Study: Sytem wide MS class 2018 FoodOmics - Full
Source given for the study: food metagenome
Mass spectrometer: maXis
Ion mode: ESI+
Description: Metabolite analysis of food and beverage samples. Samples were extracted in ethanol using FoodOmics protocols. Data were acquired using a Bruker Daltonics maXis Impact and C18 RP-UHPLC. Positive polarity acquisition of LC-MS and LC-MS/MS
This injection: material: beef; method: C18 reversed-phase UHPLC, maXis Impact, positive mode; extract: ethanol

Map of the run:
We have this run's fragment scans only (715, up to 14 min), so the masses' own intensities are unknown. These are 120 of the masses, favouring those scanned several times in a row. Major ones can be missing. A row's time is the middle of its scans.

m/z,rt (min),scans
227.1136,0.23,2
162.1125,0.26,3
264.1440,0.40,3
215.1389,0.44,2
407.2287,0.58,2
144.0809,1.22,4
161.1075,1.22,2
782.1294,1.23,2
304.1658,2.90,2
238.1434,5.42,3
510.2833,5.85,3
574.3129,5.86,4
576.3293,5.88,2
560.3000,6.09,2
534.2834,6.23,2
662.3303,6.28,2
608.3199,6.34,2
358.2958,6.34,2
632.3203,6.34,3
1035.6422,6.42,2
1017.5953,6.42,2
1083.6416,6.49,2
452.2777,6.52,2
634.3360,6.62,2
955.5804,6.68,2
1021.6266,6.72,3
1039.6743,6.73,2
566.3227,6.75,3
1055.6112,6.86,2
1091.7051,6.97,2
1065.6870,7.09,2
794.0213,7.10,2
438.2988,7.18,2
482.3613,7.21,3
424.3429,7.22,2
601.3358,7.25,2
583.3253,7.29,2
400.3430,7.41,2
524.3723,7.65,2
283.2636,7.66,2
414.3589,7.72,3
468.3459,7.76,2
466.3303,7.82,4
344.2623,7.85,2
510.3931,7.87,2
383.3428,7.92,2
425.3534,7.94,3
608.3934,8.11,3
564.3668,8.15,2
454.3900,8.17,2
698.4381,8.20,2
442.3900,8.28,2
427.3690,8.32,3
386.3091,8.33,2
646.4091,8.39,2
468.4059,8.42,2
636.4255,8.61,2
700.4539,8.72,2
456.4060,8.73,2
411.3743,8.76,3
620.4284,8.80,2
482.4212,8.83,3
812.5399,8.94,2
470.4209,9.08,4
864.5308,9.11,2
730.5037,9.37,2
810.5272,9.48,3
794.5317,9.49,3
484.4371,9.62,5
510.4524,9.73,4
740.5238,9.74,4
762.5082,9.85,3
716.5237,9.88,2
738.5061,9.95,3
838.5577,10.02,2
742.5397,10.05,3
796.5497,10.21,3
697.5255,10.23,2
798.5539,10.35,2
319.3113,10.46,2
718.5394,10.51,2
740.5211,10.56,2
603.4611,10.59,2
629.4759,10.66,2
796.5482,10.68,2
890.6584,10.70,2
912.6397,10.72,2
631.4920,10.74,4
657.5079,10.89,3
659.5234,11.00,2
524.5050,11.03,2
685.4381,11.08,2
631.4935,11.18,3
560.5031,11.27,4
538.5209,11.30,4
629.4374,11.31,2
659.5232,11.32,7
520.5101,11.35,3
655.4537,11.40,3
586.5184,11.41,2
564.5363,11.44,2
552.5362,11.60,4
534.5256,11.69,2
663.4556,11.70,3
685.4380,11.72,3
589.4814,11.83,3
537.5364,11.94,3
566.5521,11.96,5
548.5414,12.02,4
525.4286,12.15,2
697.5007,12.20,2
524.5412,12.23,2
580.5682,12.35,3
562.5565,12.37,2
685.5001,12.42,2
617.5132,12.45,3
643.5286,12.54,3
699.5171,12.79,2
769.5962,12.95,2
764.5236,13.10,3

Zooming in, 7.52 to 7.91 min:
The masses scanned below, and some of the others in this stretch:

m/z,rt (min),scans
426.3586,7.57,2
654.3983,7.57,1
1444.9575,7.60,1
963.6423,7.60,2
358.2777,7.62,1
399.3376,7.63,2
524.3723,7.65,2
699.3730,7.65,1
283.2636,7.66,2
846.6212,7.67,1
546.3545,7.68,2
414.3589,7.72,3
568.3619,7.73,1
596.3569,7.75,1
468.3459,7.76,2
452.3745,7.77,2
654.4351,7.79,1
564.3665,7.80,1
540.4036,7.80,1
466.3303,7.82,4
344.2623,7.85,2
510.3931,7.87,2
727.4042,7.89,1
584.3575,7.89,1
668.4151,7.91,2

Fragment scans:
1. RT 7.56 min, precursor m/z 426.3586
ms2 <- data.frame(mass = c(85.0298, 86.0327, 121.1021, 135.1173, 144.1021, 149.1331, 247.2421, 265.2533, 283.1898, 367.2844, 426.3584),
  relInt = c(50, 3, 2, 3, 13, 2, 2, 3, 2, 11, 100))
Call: Level 3: CAR 18:1 | C25H47NO4 | [M+H]+.
Peak assignments:
426.3584 C25H48NO4+ (precursor)
367.2844 C22H39O4+
283.1898 C16H27O4+
265.2533 C18H33O+
247.2421 C18H31+
149.1331 C11H17+
144.1021 C7H14NO2+
135.1173 C10H15+
121.1021 C9H13+

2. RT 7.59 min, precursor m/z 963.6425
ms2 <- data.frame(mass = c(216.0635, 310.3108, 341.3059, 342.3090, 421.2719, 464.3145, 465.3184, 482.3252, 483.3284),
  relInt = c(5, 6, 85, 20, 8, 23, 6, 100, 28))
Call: Composition C46H97N2O14P2+; not identified further.
Peak assignments:
482.3252 C23H49NO7P+
464.3145 C23H47NO6P+
341.3059 C21H41O3+
310.3108 C20H40NO+
216.0635 C5H15NO6P+

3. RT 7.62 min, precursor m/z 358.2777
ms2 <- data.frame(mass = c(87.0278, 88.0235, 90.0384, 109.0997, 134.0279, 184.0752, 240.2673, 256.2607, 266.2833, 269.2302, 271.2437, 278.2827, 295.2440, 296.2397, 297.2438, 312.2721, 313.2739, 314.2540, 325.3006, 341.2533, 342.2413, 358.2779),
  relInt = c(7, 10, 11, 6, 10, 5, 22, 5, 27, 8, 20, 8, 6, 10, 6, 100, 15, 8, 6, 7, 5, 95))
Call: Losses from the precursor: CH2O2 to 312.2721. Ranked ion formulas (unconfirmed): C20H40NO2S+, score 0.71. The first would be C20H39NO2S as [M+H]+. Assuming C20H40NO2S+: peaks explained: 341.2533 C20H37O2S+, 312.2721 C19H38NS+, 271.2437 C20H31+, 269.2302 C17H33S+, 134.0279 C4H8NO2S+.

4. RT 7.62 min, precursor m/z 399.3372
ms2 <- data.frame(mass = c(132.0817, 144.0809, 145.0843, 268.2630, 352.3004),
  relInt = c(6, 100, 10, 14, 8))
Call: Composition C26H43N2O+; not identified further.
Peak assignments:
352.3004 C25H38N+
268.2630 C17H34NO+
144.0809 C10H10N+
132.0817 C9H10N+

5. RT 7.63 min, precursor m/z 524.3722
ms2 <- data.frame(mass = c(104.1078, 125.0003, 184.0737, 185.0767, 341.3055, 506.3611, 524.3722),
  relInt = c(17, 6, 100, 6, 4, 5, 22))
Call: lysophosphatidylcholine; LPC 18:0; C26H54NO7P; [M+H]+.
Peak assignments:
524.3722 C26H55NO7P+ (precursor)
506.3611 C26H53NO6P+
341.3055 C21H41O3+
125.0003 C2H6O4P+
104.1078 C5H14NO+

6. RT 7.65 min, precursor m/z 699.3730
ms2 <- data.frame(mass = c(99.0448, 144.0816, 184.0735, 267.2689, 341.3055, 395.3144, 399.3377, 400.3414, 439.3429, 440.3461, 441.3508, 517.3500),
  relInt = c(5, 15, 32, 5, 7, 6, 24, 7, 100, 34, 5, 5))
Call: Low-mass fragments fit 144.0816 C10H10N+. Ranked ion formulas (unconfirmed): C41H49F2N4O4+, score 0.44; C38H50F3N4O5+, score 0.37.

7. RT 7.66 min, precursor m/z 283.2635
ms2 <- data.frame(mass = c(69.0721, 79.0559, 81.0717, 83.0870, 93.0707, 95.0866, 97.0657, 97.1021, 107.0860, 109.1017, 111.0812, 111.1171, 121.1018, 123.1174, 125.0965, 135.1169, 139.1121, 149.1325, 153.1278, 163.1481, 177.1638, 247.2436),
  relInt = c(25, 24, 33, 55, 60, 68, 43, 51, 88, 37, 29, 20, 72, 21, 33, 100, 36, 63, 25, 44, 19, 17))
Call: Likely formula C18H34O2 ([M+H]+, ion C18H35O2+).
Peak assignments:
247.2436 C18H31+
153.1278 C10H17O+
149.1325 C11H17+
139.1121 C9H15O+
135.1169 C10H15+
125.0965 C8H13O+
123.1174 C9H15+
121.1018 C9H13+
111.1171 C8H15+
111.0812 C7H11O+
109.1017 C8H13+
107.0860 C8H11+
97.1021 C7H13+
97.0657 C6H9O+
95.0866 C7H11+
93.0707 C7H9+

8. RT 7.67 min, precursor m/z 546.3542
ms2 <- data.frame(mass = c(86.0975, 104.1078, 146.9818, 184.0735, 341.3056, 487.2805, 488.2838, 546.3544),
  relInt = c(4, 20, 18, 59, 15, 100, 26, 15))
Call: Elutes with scan 5, and the two masses fit one molecule, C26H54NO7P, as [M+H]+ there and [M+Na]+ here. Level 3: C26H54NO7P | [M+Na]+ | LPC 18:0 or isomer.
Peak assignments:
546.3544 C26H54NNaO7P+ (precursor)
487.2805 C23H45NaO7P+
341.3056 C21H41O3+
146.9818 C2H5NaO4P+
104.1078 C5H14NO+

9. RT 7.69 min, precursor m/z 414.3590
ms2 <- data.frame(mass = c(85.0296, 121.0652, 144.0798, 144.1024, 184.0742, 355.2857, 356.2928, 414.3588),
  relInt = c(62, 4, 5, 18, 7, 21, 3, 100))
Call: Level 3: CAR 17:0 | C24H47NO4 | [M+H]+.
Peak assignments:
414.3588 C24H48NO4+ (precursor)
355.2857 C21H39O4+
144.1024 C7H14NO2+
121.0652 C8H9O+

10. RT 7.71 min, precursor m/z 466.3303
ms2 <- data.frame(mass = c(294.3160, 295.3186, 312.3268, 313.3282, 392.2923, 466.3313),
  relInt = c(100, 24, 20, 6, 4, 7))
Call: Likely formula C23H48NO6P ([M+H]+, ion C23H49NO6P+).
Chance of each structure for C23H48NO6P [M+H]+:
9% CCCCCCCCC=CCCCCCCCCNCCOP(=O)(O)OCC(O)CO (in silico)
91% something else
Peak assignments:
466.3313 C23H49NO6P+ (precursor)
392.2923 C20H43NO4P+
312.3268 C20H42NO+
294.3160 C20H40N+

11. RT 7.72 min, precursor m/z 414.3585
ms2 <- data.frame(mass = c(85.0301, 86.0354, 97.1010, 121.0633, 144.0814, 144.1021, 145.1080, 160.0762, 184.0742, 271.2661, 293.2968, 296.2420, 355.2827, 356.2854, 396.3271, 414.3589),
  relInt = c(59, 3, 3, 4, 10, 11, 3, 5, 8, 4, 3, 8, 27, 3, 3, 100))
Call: Lipid: CAR 17:0 (C24H47NO4, [M+H]+).
Peak assignments:
414.3589 C24H48NO4+ (precursor)
144.1021 C7H14NO2+
144.0814 C10H10N+
97.1010 C7H13+

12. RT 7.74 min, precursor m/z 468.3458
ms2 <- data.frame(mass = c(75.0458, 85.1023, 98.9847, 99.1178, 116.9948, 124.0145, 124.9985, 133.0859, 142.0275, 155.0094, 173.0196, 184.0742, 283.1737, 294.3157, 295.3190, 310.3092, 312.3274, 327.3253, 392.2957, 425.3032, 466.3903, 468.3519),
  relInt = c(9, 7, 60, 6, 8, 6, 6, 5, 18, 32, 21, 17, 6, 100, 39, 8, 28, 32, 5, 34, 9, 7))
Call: Composition C23H51NO6P+; not identified further. Class: Glycerophospholipids.
Peak assignments:
425.3032 C21H46O6P+
327.3253 C21H43O2+
312.3274 C20H42NO+
294.3157 C20H40N+
142.0275 C2H9NO4P+
99.1178 C7H15+
98.9847 H4O4P+
85.1023 C6H13+

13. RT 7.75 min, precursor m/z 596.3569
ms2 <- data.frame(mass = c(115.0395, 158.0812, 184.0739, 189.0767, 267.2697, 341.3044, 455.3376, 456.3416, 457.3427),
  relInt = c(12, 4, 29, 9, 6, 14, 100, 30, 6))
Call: Composition C28H55NO10P+; not identified further.
Peak assignments:
455.3376 C26H47O6+
341.3044 C21H41O3+
267.2697 C18H35O+
189.0767 C8H13O5+
158.0812 C7H12NO3+
115.0395 C5H7O3+

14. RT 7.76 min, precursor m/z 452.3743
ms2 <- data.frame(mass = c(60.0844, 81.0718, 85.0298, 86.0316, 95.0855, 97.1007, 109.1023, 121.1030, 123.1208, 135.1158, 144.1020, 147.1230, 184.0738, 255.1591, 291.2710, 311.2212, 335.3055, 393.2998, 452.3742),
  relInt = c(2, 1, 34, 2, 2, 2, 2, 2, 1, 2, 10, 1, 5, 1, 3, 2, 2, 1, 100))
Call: Level 3: CAR 20:2 | C27H49NO4 | [M+H]+. Double-bond position and branching are not determined.
Peak assignments:
452.3742 C27H50NO4+ (precursor)
393.2998 C24H41O4+
311.2212 C18H31O4+
255.1591 C14H23O4+
144.1020 C7H14NO2+
109.1023 C8H13+
97.1007 C7H13+
95.0855 C7H11+

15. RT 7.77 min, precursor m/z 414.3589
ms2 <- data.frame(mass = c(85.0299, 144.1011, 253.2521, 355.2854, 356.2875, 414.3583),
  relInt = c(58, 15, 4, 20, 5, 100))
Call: CAR 17:0, C24H47NO4, [M+H]+; acylcarnitine by its class-specific fragments.
Peak assignments:
414.3583 C24H48NO4+ (precursor)
355.2854 C21H39O4+
253.2521 C17H33O+

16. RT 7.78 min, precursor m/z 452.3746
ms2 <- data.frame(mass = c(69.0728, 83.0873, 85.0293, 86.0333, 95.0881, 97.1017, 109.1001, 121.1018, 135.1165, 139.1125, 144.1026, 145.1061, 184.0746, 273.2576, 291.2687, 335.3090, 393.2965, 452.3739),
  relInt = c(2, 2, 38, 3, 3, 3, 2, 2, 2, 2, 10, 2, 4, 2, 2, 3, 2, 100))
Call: Composition C27H50NO4+; not identified further.
Peak assignments:
452.3739 C27H50NO4+ (precursor)
291.2687 C20H35O+
273.2576 C20H33+
144.1026 C7H14NO2+
139.1125 C9H15O+
135.1165 C10H15+
121.1018 C9H13+
97.1017 C7H13+
85.0293 C4H5O2+

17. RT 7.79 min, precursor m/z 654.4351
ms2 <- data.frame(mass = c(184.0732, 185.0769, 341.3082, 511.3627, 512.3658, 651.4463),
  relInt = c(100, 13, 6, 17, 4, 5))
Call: Best ion formula, uncertain: C32H65NO10P+.
Peak assignments:
511.3627 C29H51O7+

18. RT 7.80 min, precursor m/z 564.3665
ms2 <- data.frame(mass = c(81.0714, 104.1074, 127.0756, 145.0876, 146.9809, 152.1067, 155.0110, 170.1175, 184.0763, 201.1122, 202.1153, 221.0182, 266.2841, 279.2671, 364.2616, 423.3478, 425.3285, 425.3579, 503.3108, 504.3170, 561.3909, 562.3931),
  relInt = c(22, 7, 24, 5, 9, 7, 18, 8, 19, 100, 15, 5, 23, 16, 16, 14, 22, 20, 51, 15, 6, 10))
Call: Best ion formula, uncertain: C28H55NO8P+.
Peak assignments:
425.3285 C25H45O5+
423.3478 C26H47O4+
364.2616 C18H39NO4P+
266.2841 C18H36N+
201.1122 C10H17O4+
170.1175 C9H16NO2+
155.0110 C3H8O5P+
152.1067 C9H14NO+
127.0756 C7H11O2+
104.1074 C5H14NO+

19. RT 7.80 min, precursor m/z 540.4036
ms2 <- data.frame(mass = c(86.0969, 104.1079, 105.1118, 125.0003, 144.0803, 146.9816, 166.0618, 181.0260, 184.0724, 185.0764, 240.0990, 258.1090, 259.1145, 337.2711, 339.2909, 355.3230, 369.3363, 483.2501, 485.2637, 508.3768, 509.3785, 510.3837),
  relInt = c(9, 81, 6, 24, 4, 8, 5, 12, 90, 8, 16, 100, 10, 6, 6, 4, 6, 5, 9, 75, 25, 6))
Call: Losses from the precursor: CH4O to 508.3768. Low-mass fragments fit 104.1079 C5H14NO+, 86.0969 C5H12N+.

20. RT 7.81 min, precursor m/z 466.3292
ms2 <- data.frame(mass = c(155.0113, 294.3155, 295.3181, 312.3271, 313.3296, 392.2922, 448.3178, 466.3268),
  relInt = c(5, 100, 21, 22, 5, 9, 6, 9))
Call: Likely formula C23H48NO6P ([M+H]+, ion C23H49NO6P+). Class: Glycerophospholipids.
Chance of each structure for C23H48NO6P [M+H]+:
9% CCCCCCCCC=CCCCCCCCCNCCOP(=O)(O)OCC(O)CO (in silico)
91% something else
Peak assignments:
466.3268 C23H49NO6P+ (precursor)
448.3178 C23H47NO5P+
392.2922 C20H43NO4P+
312.3271 C20H42NO+
294.3155 C20H40N+
155.0113 C3H8O5P+

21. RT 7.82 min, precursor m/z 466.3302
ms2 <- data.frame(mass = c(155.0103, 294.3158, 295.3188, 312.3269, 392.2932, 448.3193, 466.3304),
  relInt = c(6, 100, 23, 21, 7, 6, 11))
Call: Likely formula C23H48NO6P ([M+H]+, ion C23H49NO6P+). Class: Glycerophospholipids.
Chance of each structure for C23H48NO6P [M+H]+:
9% CCCCCCCCC=CCCCCCCCCNCCOP(=O)(O)OCC(O)CO (in silico)
91% something else
Peak assignments:
466.3304 C23H49NO6P+ (precursor)
448.3193 C23H47NO5P+
392.2932 C20H43NO4P+
312.3269 C20H42NO+
294.3158 C20H40N+
155.0103 C3H8O5P+

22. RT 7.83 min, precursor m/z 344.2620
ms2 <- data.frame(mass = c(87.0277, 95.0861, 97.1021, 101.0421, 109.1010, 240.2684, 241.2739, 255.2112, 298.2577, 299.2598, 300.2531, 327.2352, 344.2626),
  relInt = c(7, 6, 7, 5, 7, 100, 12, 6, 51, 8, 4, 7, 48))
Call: Likely formula C19H37NO2S ([M+H]+, ion C19H38NO2S+). Class: Carboxylic acids and derivatives.
Chance of each structure for C19H37NO2S [M+H]+:
21% CCCCCCCCCCCCCCCC1NC(C(=O)O)CS1 (in silico)
79% something else
Peak assignments:
344.2626 C19H38NO2S+ (precursor)
327.2352 C19H35O2S+
298.2577 C18H36NS+
240.2684 C16H34N+
109.1010 C8H13+
101.0421 C5H9S+
97.1021 C7H13+
95.0861 C7H11+

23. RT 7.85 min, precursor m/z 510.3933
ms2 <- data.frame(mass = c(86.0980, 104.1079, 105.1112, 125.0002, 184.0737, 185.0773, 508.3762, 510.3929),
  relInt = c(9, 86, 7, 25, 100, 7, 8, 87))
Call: Lipid LPC O-18:0 (C26H56NO6P, [M+H]+), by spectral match.
Peak assignments:
510.3929 C26H57NO6P+ (precursor)
125.0002 C2H6O4P+
104.1079 C5H14NO+

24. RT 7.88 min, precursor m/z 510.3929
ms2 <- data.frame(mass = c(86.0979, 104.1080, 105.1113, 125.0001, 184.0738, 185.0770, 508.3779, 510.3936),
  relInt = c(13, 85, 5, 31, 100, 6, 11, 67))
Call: C26H56NO6P, seen as [M+H]+: LPC O-18:0.
Peak assignments:
510.3936 C26H57NO6P+ (precursor)
125.0001 C2H6O4P+
104.1080 C5H14NO+

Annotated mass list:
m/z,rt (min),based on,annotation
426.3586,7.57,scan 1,"CAR 18:1, C25H47NO4 [M+H]+"
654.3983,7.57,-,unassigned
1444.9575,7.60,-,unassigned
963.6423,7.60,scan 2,C46H97N2O14P2+
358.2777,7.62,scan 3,unassigned
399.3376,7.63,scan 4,C26H43N2O+
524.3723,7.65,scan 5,"LPC 18:0, C26H54NO7P [M+H]+"
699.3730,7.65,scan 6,unassigned
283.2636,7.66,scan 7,probably C18H34O2 [M+H]+
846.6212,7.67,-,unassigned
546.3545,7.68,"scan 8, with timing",probably [M+Na]+ of the molecule that gives 524.3723 (LPC 18:0)
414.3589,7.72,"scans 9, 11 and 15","CAR 17:0, C24H47NO4 [M+H]+"
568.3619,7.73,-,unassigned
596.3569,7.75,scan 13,C28H55NO10P+
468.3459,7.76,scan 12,C23H51NO6P+
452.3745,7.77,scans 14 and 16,"CAR 20:2, C27H49NO4 [M+H]+"
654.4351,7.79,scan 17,tentatively C32H65NO10P+
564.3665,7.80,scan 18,tentatively C28H55NO8P+
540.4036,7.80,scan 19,unassigned
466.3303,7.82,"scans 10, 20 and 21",probably C23H48NO6P [M+H]+
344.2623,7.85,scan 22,probably C19H37NO2S [M+H]+
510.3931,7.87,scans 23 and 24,"putatively LPC O-18:0, C26H56NO6P [M+H]+"
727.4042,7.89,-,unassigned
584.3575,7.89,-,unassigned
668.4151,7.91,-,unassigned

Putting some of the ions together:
- At 7.65 min, 2 masses probably come from one molecule, LPC 18:0 (C26H54NO7P): 524.3723 [M+H]+ and 546.3545 [M+Na]+.